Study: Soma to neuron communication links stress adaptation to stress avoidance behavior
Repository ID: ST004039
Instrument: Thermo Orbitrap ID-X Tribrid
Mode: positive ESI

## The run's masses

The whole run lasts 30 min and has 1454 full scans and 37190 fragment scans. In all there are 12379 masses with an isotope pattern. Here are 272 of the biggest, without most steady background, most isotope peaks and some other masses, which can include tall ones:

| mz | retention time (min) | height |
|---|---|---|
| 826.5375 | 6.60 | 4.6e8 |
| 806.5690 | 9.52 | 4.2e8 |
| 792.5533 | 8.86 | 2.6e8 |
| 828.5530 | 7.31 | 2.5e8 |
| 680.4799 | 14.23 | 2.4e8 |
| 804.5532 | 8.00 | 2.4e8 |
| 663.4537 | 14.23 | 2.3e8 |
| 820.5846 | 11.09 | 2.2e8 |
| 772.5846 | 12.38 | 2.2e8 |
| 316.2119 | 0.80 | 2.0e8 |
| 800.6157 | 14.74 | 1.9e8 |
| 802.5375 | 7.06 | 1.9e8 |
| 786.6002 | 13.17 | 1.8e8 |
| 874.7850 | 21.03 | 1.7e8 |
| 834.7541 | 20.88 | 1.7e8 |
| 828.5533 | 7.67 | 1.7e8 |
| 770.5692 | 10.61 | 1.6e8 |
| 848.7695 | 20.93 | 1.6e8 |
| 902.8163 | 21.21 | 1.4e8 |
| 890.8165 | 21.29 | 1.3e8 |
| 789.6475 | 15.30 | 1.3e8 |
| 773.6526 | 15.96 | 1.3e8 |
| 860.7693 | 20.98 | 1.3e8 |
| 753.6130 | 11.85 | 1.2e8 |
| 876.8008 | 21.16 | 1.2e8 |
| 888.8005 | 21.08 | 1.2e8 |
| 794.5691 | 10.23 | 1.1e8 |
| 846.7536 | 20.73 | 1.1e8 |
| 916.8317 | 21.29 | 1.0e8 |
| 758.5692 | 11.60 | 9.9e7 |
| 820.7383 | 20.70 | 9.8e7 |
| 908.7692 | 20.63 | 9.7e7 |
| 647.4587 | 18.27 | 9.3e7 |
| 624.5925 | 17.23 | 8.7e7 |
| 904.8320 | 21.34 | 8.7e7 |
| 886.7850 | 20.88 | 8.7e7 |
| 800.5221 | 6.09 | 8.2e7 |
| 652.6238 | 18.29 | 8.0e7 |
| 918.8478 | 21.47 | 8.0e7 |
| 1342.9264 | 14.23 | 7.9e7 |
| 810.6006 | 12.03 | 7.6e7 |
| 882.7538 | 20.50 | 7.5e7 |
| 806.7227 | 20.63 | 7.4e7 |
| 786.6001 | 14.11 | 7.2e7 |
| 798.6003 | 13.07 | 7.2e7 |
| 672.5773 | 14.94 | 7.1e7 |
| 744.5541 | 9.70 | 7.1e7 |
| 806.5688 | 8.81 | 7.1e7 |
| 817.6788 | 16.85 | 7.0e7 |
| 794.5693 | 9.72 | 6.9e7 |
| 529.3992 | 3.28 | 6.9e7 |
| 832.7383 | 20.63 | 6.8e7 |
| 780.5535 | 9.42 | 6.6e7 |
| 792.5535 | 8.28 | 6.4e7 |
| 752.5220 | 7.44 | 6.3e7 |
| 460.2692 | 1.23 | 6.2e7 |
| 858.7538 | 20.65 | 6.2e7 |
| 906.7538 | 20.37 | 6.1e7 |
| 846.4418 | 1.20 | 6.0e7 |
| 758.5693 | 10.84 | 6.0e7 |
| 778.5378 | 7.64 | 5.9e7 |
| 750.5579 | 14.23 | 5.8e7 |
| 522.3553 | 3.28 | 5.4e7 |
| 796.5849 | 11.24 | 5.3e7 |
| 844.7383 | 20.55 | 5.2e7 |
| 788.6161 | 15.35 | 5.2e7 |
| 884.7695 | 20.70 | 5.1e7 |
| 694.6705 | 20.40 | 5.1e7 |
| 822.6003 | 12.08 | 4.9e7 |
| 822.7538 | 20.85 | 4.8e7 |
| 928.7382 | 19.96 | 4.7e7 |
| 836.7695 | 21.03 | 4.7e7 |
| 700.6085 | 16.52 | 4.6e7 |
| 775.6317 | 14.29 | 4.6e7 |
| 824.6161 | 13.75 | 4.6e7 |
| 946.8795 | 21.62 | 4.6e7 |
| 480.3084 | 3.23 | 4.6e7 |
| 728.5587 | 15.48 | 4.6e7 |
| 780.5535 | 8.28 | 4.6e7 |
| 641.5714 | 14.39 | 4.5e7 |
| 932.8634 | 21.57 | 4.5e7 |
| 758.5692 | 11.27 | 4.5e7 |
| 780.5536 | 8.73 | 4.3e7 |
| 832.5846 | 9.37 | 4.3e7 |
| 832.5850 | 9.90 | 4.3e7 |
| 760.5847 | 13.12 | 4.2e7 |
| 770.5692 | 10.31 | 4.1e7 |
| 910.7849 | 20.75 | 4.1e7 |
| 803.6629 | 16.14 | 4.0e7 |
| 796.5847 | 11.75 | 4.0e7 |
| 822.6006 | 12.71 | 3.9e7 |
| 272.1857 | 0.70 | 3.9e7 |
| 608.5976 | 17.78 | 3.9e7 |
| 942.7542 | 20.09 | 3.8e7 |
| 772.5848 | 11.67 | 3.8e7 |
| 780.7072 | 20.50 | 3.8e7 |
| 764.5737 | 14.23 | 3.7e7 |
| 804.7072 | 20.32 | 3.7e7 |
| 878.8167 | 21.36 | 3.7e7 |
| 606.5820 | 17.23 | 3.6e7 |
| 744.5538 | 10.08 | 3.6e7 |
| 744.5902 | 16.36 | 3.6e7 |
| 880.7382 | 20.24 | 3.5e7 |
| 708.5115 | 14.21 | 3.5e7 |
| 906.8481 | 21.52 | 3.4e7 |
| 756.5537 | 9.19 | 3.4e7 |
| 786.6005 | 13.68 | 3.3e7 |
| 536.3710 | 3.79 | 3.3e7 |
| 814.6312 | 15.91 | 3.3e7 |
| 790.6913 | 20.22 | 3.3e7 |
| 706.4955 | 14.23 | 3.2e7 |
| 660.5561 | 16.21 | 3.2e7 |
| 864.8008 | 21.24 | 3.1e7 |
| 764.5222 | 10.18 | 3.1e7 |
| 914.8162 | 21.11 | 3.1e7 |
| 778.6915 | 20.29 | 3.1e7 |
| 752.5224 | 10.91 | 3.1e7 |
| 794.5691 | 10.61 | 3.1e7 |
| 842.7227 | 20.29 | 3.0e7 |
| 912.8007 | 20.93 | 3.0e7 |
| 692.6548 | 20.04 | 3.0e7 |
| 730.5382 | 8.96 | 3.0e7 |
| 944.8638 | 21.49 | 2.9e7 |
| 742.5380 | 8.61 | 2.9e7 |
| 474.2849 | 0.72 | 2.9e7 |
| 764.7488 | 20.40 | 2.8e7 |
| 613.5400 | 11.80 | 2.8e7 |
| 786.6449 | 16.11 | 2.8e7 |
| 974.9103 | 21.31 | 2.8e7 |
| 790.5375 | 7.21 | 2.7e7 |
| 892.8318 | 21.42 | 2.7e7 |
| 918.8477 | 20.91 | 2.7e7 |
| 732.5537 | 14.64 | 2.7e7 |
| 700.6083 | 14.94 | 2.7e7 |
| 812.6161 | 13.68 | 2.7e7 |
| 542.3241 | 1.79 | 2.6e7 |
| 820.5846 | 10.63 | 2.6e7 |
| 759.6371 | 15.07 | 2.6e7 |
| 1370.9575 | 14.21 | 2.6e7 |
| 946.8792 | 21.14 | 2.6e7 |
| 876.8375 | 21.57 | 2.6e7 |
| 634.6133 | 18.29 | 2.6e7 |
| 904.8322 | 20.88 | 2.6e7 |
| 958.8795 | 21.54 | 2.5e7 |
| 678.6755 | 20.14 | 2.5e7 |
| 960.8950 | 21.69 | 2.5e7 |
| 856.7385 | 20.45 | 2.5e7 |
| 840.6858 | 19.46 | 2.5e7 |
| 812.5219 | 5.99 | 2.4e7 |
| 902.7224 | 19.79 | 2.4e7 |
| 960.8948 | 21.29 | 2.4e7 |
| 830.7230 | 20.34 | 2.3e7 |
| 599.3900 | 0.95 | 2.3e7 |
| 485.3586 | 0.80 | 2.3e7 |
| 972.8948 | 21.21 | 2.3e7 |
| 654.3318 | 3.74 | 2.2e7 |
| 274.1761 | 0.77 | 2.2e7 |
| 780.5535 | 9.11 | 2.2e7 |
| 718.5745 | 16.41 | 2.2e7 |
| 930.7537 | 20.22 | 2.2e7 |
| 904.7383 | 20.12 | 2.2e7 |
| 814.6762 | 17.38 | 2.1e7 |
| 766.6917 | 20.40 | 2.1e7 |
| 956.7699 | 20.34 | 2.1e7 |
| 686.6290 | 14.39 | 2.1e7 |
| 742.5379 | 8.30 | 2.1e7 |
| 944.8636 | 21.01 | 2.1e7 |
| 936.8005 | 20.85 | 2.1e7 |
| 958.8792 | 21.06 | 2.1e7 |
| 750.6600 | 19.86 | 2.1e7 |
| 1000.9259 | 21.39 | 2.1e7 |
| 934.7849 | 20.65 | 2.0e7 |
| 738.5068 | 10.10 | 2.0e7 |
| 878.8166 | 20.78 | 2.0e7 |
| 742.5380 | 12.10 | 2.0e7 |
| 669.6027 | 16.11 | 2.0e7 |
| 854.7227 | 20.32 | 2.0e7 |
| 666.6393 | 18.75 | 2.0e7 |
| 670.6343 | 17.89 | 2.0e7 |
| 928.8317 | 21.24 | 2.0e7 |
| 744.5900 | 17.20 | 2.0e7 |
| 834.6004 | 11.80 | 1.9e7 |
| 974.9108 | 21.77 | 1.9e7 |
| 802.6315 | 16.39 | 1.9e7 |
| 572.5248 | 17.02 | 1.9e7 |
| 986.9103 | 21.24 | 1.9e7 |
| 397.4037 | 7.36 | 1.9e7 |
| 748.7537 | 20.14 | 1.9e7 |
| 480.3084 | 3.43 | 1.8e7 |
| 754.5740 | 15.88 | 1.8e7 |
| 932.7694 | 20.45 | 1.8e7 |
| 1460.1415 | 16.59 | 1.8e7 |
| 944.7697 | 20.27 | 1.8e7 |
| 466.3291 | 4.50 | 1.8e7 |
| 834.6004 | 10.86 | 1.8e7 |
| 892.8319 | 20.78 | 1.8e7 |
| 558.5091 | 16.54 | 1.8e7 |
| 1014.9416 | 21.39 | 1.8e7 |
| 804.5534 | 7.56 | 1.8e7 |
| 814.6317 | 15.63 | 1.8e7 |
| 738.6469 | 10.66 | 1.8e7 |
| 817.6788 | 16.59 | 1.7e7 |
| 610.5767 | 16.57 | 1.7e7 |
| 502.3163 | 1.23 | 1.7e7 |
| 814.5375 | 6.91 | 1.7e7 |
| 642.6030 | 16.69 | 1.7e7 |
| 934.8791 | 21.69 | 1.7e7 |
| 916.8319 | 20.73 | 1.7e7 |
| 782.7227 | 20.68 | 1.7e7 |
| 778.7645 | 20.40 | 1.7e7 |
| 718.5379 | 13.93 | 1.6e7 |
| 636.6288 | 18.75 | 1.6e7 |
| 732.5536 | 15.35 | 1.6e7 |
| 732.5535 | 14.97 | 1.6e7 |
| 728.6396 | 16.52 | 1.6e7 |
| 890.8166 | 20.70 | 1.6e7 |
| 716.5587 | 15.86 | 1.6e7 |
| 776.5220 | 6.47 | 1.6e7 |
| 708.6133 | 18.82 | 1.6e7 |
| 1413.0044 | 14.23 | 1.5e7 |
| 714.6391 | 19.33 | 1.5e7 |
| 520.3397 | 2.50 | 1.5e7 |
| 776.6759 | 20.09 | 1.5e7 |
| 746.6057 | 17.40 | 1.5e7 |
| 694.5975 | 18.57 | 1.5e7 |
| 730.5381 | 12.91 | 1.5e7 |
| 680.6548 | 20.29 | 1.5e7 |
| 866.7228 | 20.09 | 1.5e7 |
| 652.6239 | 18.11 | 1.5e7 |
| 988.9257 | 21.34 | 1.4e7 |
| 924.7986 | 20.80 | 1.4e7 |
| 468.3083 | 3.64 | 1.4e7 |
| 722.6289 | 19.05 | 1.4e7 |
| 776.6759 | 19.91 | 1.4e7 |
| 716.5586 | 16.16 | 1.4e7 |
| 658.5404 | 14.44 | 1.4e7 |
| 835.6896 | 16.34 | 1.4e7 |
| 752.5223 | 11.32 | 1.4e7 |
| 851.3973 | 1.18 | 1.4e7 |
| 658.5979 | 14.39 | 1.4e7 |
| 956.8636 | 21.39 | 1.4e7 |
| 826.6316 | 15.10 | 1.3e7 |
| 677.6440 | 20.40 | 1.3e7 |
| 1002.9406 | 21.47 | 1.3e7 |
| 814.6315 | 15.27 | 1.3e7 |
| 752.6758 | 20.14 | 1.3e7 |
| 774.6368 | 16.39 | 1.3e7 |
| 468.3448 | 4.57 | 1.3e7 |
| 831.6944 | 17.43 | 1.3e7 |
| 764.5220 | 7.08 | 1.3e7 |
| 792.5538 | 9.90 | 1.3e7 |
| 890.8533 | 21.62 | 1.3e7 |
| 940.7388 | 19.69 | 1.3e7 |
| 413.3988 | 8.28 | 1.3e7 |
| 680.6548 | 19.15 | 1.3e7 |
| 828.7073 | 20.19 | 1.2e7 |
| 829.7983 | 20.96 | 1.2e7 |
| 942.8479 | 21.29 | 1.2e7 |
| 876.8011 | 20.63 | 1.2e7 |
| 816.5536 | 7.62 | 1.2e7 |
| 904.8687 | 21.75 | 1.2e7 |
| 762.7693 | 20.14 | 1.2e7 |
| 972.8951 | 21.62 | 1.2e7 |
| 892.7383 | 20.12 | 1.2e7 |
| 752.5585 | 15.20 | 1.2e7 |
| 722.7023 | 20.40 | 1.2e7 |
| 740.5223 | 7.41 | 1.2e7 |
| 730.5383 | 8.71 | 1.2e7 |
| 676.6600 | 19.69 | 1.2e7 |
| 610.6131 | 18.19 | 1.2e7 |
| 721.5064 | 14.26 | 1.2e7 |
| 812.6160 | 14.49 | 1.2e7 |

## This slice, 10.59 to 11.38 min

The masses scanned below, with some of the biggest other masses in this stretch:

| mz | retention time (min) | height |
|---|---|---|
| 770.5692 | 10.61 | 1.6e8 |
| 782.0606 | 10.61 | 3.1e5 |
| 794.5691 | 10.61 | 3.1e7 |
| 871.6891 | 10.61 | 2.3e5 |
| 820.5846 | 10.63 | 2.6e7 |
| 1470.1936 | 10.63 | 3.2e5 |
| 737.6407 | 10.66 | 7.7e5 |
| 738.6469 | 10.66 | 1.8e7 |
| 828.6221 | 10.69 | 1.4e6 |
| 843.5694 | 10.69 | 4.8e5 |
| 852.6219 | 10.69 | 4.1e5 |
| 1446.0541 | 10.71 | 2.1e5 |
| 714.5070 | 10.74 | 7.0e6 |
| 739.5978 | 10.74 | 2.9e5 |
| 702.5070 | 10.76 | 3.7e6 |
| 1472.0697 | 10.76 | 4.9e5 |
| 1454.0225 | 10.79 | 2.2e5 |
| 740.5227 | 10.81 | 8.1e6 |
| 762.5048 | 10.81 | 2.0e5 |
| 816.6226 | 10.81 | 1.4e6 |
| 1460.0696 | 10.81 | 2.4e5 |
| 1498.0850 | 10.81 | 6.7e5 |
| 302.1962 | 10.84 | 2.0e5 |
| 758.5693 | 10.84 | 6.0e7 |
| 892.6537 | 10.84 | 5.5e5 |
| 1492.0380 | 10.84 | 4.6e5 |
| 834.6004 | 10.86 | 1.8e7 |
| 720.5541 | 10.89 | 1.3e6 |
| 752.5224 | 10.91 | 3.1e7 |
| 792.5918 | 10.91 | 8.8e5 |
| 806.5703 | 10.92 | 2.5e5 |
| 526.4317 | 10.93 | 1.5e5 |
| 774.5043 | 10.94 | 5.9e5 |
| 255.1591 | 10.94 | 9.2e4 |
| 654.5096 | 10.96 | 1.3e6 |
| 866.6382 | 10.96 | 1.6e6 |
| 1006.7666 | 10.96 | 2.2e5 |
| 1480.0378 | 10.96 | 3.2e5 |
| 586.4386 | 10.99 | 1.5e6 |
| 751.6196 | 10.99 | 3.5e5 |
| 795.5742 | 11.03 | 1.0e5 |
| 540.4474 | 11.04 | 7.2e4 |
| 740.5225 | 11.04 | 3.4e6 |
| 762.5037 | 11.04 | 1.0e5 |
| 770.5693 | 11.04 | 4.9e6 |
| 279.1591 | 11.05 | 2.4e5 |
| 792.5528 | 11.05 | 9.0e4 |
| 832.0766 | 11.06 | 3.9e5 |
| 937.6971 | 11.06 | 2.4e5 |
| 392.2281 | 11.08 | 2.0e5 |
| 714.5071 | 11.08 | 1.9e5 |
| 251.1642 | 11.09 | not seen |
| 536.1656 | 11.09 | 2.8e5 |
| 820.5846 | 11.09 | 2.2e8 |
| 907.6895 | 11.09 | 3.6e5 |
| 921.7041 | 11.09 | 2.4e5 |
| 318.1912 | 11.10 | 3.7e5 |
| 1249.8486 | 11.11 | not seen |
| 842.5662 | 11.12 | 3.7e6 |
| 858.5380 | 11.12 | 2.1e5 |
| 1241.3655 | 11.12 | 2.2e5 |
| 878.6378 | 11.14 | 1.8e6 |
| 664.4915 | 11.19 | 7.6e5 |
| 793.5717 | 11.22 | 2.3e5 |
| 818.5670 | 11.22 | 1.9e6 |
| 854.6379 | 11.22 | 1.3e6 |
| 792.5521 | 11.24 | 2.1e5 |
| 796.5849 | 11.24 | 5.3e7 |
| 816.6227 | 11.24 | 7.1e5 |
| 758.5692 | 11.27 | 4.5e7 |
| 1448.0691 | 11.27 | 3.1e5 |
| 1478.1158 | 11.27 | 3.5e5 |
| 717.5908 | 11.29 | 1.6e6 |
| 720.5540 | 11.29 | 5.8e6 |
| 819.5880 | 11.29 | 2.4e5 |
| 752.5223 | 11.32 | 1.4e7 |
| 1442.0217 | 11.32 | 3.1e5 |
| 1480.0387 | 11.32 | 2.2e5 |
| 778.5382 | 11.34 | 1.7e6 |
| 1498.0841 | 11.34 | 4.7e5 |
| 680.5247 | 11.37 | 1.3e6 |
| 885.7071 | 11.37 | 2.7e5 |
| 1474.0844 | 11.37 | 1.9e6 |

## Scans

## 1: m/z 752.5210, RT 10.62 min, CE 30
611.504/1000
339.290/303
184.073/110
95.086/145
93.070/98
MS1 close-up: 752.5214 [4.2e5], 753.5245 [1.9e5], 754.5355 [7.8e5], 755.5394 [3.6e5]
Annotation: Composition C40H76NNaO8P+; not identified further. This ion alone may not settle the call.

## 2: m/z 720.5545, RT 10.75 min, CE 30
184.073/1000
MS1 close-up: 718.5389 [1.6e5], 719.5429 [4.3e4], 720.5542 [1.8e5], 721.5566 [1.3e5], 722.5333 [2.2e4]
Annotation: Lipid: PC 31:0 (C39H78NO8P, [M+H]+). Only the total of carbons and double bonds is known.

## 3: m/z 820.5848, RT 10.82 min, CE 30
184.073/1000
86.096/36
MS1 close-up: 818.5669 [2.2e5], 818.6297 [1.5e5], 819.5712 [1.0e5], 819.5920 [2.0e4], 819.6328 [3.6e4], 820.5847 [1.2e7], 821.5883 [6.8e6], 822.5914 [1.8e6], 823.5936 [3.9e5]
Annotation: Likely formula C47H82NO8P ([M+H]+, ion C47H83NO8P+).

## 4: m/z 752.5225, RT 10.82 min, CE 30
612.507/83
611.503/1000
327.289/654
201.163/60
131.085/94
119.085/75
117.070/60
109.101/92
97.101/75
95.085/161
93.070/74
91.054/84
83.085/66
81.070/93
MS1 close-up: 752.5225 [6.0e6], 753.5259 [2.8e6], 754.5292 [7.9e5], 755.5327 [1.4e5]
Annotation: PE 37:5, C42H74NO8P, [M+H]+; phosphatidylethanolamine by its class-specific fragments. Only the total of carbons and double bonds is known.

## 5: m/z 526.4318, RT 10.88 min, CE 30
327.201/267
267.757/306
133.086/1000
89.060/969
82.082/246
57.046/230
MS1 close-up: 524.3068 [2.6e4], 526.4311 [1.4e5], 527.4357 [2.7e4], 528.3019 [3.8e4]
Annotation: Likely formula C27H56O8 ([M+NH4]+, ion C27H60NO8+).

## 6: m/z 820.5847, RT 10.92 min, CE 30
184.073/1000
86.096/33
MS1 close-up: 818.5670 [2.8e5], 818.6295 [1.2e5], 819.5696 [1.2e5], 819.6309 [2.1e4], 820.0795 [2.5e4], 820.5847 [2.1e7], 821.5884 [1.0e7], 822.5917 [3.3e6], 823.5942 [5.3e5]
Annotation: Likely formula C47H82NO8P ([M+H]+, ion C47H83NO8P+). Likely class: Glycerophospholipids.

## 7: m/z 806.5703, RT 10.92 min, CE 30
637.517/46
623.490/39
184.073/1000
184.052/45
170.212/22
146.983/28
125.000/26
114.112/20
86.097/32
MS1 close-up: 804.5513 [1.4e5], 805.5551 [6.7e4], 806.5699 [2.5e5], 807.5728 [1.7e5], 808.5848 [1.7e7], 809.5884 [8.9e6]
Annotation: Likely formula C46H80NO8P ([M+H]+, ion C46H81NO8P+).

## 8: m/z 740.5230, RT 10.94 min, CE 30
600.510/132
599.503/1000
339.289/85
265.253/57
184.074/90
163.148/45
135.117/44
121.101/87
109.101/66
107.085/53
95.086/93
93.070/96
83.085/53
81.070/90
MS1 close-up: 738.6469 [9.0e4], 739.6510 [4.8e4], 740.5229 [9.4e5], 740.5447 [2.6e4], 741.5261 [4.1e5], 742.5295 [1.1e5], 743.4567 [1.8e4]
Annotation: Composition C41H75NO8P+; not identified further.

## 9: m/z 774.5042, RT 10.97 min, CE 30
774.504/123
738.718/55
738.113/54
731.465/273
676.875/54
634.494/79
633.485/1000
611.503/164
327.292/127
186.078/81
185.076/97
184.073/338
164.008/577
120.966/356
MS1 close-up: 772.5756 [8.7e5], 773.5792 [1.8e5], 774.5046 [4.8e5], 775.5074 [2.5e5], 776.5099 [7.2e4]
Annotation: Appears at about the same time as scan 4, and the two masses fit one molecule, C42H74NO8P, as [M+H]+ there and [M+Na]+ here. That would make the ion C42H74NNaO8P+.

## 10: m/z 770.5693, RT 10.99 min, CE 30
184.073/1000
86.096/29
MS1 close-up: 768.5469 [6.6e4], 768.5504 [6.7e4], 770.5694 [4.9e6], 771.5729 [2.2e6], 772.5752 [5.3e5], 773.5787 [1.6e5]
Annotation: Likely formula C43H80NO8P ([M+H]+, ion C43H81NO8P+).

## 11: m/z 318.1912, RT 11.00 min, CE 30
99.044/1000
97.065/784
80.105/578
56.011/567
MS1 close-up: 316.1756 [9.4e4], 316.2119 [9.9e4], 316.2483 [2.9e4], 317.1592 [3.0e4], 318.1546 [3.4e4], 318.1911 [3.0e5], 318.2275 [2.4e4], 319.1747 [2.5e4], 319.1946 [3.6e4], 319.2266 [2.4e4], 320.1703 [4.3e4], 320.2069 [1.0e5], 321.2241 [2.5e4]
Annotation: Best ion formula, uncertain: C15H28NO6+. A better scan would help confirm this.

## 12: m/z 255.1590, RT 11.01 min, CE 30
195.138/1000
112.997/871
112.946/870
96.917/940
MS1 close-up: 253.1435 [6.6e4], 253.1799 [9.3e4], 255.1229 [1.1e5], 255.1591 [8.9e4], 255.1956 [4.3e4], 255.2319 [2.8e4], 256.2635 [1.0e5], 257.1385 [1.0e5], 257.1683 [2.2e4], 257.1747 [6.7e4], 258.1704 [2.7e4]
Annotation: Precursor loses C2H4O2 to 195.138. Best ion formula, uncertain: C14H23O4+. A better scan would help confirm this. Much of the strong signal is not assigned to this ion. The spectrum may be mixed.

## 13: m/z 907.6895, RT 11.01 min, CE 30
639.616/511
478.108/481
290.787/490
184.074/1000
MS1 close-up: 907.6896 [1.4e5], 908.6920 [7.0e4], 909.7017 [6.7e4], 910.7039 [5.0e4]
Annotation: A weak lead: PC 44:6, C52H92NO8P, [M+NH4]+.

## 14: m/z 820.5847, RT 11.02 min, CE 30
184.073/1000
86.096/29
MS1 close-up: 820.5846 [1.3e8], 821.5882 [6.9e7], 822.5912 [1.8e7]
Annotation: Likely formula C47H82NO8P ([M+H]+, ion C47H83NO8P+).

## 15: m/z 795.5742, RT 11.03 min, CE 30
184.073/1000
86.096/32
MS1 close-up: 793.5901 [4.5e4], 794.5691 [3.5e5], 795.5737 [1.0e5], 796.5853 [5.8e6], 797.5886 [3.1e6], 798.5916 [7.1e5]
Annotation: Best ion formula, uncertain: C45H81NO8P+.

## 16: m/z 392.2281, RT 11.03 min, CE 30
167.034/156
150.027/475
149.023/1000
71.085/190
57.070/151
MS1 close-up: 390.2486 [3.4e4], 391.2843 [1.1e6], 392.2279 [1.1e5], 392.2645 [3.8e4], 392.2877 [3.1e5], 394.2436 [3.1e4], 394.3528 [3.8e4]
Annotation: Best ion formula, uncertain: C18H34NO8+. This spectrum alone may not be enough to confirm it. The spectrum may be mixed.

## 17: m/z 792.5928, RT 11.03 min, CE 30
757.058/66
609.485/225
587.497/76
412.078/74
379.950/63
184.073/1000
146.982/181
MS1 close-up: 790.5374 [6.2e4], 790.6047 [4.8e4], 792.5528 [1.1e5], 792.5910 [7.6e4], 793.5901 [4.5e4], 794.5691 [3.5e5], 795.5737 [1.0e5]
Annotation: Likely the lipid PC O-38:6 (C46H82NO7P, [M+H]+). The spectrum may be mixed.

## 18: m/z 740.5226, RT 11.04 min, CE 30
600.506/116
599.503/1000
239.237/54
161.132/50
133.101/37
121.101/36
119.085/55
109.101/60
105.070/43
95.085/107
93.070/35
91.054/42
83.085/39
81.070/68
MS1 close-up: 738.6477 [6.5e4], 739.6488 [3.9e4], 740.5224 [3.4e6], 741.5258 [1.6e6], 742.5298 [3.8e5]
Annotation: Level 3: PE 36:4 | C41H74NO8P | [M+H]+.

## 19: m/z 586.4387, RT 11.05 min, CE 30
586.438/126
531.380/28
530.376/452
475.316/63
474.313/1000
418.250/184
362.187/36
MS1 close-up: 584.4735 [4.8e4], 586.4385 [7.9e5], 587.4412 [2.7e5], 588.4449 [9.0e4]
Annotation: Precursor loses C4H8 to 530.376. Likely formula C36H60NO3P ([M+H]+, ion C36H61NO3P+).
Ranked candidates for C36H60NO3P [M+H]+: CCCCN(CCCC)P(=O)(Oc1ccc(C(C)(C)C)cc1C(C)(C)C)Oc1ccc(C(C)(C)C)cc1C(C)(C)C (in silico) 0.11; CC(C)(C)c1cc(C(C)(C)C)c(OP(N)(=O)Oc2c(C(C)(C)C)cc(C(C)(C)C)cc2C(C)(C)C)c(C(C)(C)C)c1 (in silico) 0.03; not listed 0.86

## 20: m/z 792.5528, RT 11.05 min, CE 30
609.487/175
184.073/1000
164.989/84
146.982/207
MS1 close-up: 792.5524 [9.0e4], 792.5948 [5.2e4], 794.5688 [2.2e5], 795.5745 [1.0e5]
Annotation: Best ion formula, uncertain: C45H79NO8P+. A better scan would help confirm this.

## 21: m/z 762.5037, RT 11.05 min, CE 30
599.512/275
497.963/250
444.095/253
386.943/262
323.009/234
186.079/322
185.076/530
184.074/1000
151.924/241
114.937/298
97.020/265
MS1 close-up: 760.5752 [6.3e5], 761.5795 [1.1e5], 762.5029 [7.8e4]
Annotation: Appears at about the same time as scan 18, and together they fit one molecule, C41H74NO8P, as [M+H]+ there and [M+Na]+ here. That would make the ion C41H74NNaO8P+.

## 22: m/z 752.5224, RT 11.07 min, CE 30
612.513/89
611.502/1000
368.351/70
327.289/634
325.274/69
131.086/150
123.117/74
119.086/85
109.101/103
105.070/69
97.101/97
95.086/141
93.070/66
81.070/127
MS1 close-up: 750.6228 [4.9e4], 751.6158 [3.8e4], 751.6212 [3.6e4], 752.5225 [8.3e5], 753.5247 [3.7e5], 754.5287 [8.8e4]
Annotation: PE 37:5, C42H74NO8P, [M+H]+; phosphatidylethanolamine by its class-specific fragments. Sum composition; the individual chains are not resolved.

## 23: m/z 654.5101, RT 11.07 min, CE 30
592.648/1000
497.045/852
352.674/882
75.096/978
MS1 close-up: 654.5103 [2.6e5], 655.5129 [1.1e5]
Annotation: Best ion formula, uncertain: C41H68NO5+. A better scan would help confirm this. Much of the strong signal is not assigned to this ion.

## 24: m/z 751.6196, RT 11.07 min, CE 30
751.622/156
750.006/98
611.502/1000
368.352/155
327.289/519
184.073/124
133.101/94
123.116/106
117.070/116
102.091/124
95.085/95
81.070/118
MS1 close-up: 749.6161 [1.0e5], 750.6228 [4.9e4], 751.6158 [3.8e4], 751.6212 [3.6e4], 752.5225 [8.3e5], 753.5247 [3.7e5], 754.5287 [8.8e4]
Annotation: Fragments with one fitting formula: 123.116 C9H15+, 117.070 C9H9+, 102.091 C5H12NO+, 95.085 C7H11+, 81.070 C6H9+. Formula: undetermined. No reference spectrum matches.

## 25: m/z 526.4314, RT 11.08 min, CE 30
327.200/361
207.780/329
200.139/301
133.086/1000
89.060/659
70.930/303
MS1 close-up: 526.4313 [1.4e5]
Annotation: Likely formula C27H56O8 ([M+NH4]+, ion C27H60NO8+).
Ranked candidates for C27H56O8 [M+NH4]+: CCCCCCCCCCCCCOCCOCCOCCOCCOCCOCCOCCO 0.18; CC(C)CCCCCCCCCCOCCOCCOCCOCCOCCOCCOCCO 0.04; CCCCCCCCCCCC(C)OCCOCCOCCOCCOCCOCCOCCO (in silico) 0.03; not listed 0.75

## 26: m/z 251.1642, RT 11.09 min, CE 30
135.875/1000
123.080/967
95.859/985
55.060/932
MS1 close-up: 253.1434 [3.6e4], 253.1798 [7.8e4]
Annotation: Best ion formula, uncertain: C15H23O3+. A better scan would help confirm this. Much of the strong signal is not assigned to this ion.

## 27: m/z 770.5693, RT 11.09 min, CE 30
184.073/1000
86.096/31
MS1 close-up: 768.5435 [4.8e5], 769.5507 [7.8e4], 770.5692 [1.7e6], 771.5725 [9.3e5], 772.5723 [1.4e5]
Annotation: Likely formula C43H80NO8P ([M+H]+, ion C43H81NO8P+).

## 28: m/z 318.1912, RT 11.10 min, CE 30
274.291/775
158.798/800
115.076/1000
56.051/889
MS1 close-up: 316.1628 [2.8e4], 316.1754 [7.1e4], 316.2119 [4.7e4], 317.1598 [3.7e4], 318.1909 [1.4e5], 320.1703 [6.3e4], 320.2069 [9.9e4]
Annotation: Best ion formula, uncertain: C15H28NO6+. A better scan would help confirm this.

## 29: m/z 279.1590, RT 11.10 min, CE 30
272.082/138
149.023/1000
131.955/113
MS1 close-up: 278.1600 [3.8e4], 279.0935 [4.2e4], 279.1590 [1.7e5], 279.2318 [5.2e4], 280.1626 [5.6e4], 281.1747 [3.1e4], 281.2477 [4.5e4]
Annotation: Composition C16H23O4+; not identified further.
Ranked candidates for C16H22O4 [M+H]+: Dibutyl phthalate, CCCCOC(=O)c1ccccc1C(=O)OCCCC 0.26; Octyl hydrogen phthalate, CCCCCCCCOC(=O)c1ccccc1C(=O)O 0.06; Diisobutyl phthalate, CC(C)COC(=O)c1ccccc1C(=O)OCC(C)C 0.05; not listed 0.63

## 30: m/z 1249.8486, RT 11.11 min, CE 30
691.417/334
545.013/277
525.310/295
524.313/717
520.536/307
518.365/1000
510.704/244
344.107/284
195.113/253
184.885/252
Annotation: Best ion formula, uncertain: C62H113N12O14+. Much of the strong signal is not assigned to this ion.

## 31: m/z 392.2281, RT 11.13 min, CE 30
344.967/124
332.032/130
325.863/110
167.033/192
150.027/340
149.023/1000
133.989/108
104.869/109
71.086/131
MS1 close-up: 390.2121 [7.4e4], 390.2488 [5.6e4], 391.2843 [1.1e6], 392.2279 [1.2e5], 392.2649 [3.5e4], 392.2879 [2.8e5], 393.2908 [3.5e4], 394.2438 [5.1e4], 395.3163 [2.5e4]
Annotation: Tentatively CCC=CCC1C(CC(=O)O)CCC1OC1OC(CO)C(O)C(O)C1O or a related isomer (C18H30O8, [M+NH4]+). This spectrum alone may not be enough to confirm it. The spectrum may be mixed.
Ranked candidates for C18H30O8 [M+NH4]+: CCC=CCC1C(CC(=O)O)CCC1OC1OC(CO)C(O)C(O)C1O 0.27; CCC=CCC1CCC(OC2OC(CO)C(O)C(O)C2O)C1CC(=O)O 0.04; not listed 0.69

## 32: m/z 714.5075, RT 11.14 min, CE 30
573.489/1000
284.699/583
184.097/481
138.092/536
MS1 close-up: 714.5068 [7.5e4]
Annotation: Best ion formula, uncertain: C39H73NO8P+.

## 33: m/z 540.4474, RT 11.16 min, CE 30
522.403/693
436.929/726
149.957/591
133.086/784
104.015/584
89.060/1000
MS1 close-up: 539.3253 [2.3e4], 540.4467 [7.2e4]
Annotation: Best ion formula, uncertain: C28H62NO8+. A better scan would help confirm this.

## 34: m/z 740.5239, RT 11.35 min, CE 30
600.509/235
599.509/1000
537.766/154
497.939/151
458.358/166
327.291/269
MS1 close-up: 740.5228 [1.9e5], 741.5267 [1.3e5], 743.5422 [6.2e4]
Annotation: Composition C41H75NO8P+; not identified further. A better scan would help confirm this.

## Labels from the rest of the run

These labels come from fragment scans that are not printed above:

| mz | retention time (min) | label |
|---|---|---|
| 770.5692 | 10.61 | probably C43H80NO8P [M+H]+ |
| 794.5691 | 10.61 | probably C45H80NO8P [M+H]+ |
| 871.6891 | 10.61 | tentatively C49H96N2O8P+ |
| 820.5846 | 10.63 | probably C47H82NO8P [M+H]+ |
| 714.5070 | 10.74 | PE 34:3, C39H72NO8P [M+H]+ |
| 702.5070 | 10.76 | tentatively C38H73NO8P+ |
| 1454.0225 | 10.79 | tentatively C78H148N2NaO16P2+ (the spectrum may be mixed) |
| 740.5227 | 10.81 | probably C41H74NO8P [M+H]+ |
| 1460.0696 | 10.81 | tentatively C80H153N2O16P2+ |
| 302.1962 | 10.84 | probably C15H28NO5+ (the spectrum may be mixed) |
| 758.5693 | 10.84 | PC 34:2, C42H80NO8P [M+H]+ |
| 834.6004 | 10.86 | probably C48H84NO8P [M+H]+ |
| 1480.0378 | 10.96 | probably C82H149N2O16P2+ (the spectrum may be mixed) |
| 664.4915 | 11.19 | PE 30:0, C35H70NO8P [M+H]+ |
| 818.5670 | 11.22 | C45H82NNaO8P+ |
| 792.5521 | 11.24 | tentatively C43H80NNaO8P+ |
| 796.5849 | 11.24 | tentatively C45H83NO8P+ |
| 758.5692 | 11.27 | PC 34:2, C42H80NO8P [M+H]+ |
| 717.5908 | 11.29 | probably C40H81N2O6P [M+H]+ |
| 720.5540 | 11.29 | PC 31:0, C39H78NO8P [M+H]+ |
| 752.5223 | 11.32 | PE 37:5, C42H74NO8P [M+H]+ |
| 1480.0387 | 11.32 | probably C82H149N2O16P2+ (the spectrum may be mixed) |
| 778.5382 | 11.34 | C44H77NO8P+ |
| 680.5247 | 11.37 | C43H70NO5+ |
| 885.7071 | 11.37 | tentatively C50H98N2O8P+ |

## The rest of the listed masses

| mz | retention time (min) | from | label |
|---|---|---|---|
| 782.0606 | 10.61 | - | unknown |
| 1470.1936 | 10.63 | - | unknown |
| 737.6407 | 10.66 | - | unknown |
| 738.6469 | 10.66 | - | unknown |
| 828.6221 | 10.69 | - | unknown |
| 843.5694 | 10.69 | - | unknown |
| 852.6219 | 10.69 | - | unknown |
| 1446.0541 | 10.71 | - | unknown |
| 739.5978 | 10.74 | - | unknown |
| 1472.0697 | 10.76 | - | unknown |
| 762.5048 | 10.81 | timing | probably [M+Na]+ of the molecule that gives 740.5227 (C41H74NO8P) |
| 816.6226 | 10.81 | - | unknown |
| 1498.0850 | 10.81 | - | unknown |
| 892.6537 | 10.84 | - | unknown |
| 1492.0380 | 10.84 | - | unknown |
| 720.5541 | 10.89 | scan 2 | PC 31:0, C39H78NO8P [M+H]+ |
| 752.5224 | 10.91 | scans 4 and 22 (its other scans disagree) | PE 37:5, C42H74NO8P [M+H]+ |
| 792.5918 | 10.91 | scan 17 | likely PC O-38:6, C46H82NO7P [M+H]+ (the spectrum may be mixed) |
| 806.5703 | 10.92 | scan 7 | probably C46H80NO8P [M+H]+ |
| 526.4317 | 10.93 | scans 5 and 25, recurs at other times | probably C27H56O8 [M+NH4]+ (perhaps background, or a peak's tail) |
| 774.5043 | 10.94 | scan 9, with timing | probably [M+Na]+ of the molecule that gives 752.5224 (PE 37:5) |
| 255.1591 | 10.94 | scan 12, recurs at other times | tentatively C14H23O4+ (the spectrum may be mixed) (perhaps background, or a peak's tail) |
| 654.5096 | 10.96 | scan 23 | tentatively C41H68NO5+ (the spectrum may be mixed) |
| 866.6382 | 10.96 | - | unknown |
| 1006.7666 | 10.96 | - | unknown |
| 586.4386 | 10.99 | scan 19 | probably C36H60NO3P [M+H]+ |
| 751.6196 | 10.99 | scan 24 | unknown |
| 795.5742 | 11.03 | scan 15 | perhaps an isotope peak of C45H81NO8P+ |
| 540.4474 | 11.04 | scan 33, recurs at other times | tentatively C28H62NO8+ (perhaps background, or a peak's tail) |
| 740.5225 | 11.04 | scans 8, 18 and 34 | PE 36:4, C41H74NO8P [M+H]+ |
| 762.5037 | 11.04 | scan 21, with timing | probably [M+Na]+ of the molecule that gives 740.5225 (PE 36:4) |
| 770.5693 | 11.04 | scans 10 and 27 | probably C43H80NO8P [M+H]+ |
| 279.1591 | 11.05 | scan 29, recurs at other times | C16H23O4+ (perhaps background, or a peak's tail) |
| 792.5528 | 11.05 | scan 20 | tentatively C45H79NO8P+ |
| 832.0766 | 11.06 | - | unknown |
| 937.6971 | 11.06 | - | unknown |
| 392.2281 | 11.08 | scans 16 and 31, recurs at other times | tentatively CCC=CCC1C(CC(=O)O)CCC1OC1OC(CO)C(O)C(O)C1O or an isomer, C18H30O8 [M+NH4]+ (the spectrum may be mixed) (perhaps background, or a peak's tail) |
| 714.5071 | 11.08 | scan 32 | tentatively C39H73NO8P+ |
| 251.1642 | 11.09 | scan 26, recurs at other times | tentatively C15H23O3+ (the spectrum may be mixed) (not in the survey scan, so doubtful) (perhaps background, or a peak's tail) |
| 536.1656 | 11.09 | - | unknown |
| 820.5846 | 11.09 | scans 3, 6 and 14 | probably C47H82NO8P [M+H]+ |
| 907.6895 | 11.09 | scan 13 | tentatively PC 44:6, C52H92NO8P [M+NH4]+ |
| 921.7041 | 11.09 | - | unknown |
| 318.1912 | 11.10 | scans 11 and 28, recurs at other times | tentatively C15H28NO6+ (perhaps background, or a peak's tail) |
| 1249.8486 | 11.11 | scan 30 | tentatively C62H113N12O14+ (the spectrum may be mixed) (not in the survey scan, so doubtful) |
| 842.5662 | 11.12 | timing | probably [M+Na]+ of the molecule that gives 820.5846 (C47H82NO8P) |
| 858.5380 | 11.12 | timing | probably [M+K]+ of the molecule that gives 820.5846 (C47H82NO8P) |
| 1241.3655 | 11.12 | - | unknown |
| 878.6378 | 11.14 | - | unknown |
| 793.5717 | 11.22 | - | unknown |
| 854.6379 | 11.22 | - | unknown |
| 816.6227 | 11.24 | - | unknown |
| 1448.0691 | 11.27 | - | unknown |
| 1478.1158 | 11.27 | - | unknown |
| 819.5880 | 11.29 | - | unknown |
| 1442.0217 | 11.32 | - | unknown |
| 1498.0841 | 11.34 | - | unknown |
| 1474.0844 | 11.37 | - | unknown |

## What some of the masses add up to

- At 10.81 min, 2 masses probably come from one molecule, C41H74NO8P: 740.5227 [M+H]+ and 762.5048 [M+Na]+.
- At 10.91 min, 2 masses probably come from one molecule, PE 37:5 (C42H74NO8P): 752.5224 [M+H]+ and 774.5043 [M+Na]+.
- At 11.04 min, 2 masses probably come from one molecule, PE 36:4 (C41H74NO8P): 740.5225 [M+H]+ and 762.5037 [M+Na]+.
- At 11.09 min, 3 masses probably come from one molecule, C47H82NO8P: 820.5846 [M+H]+, 842.5662 [M+Na]+ and 858.5380 [M+K]+.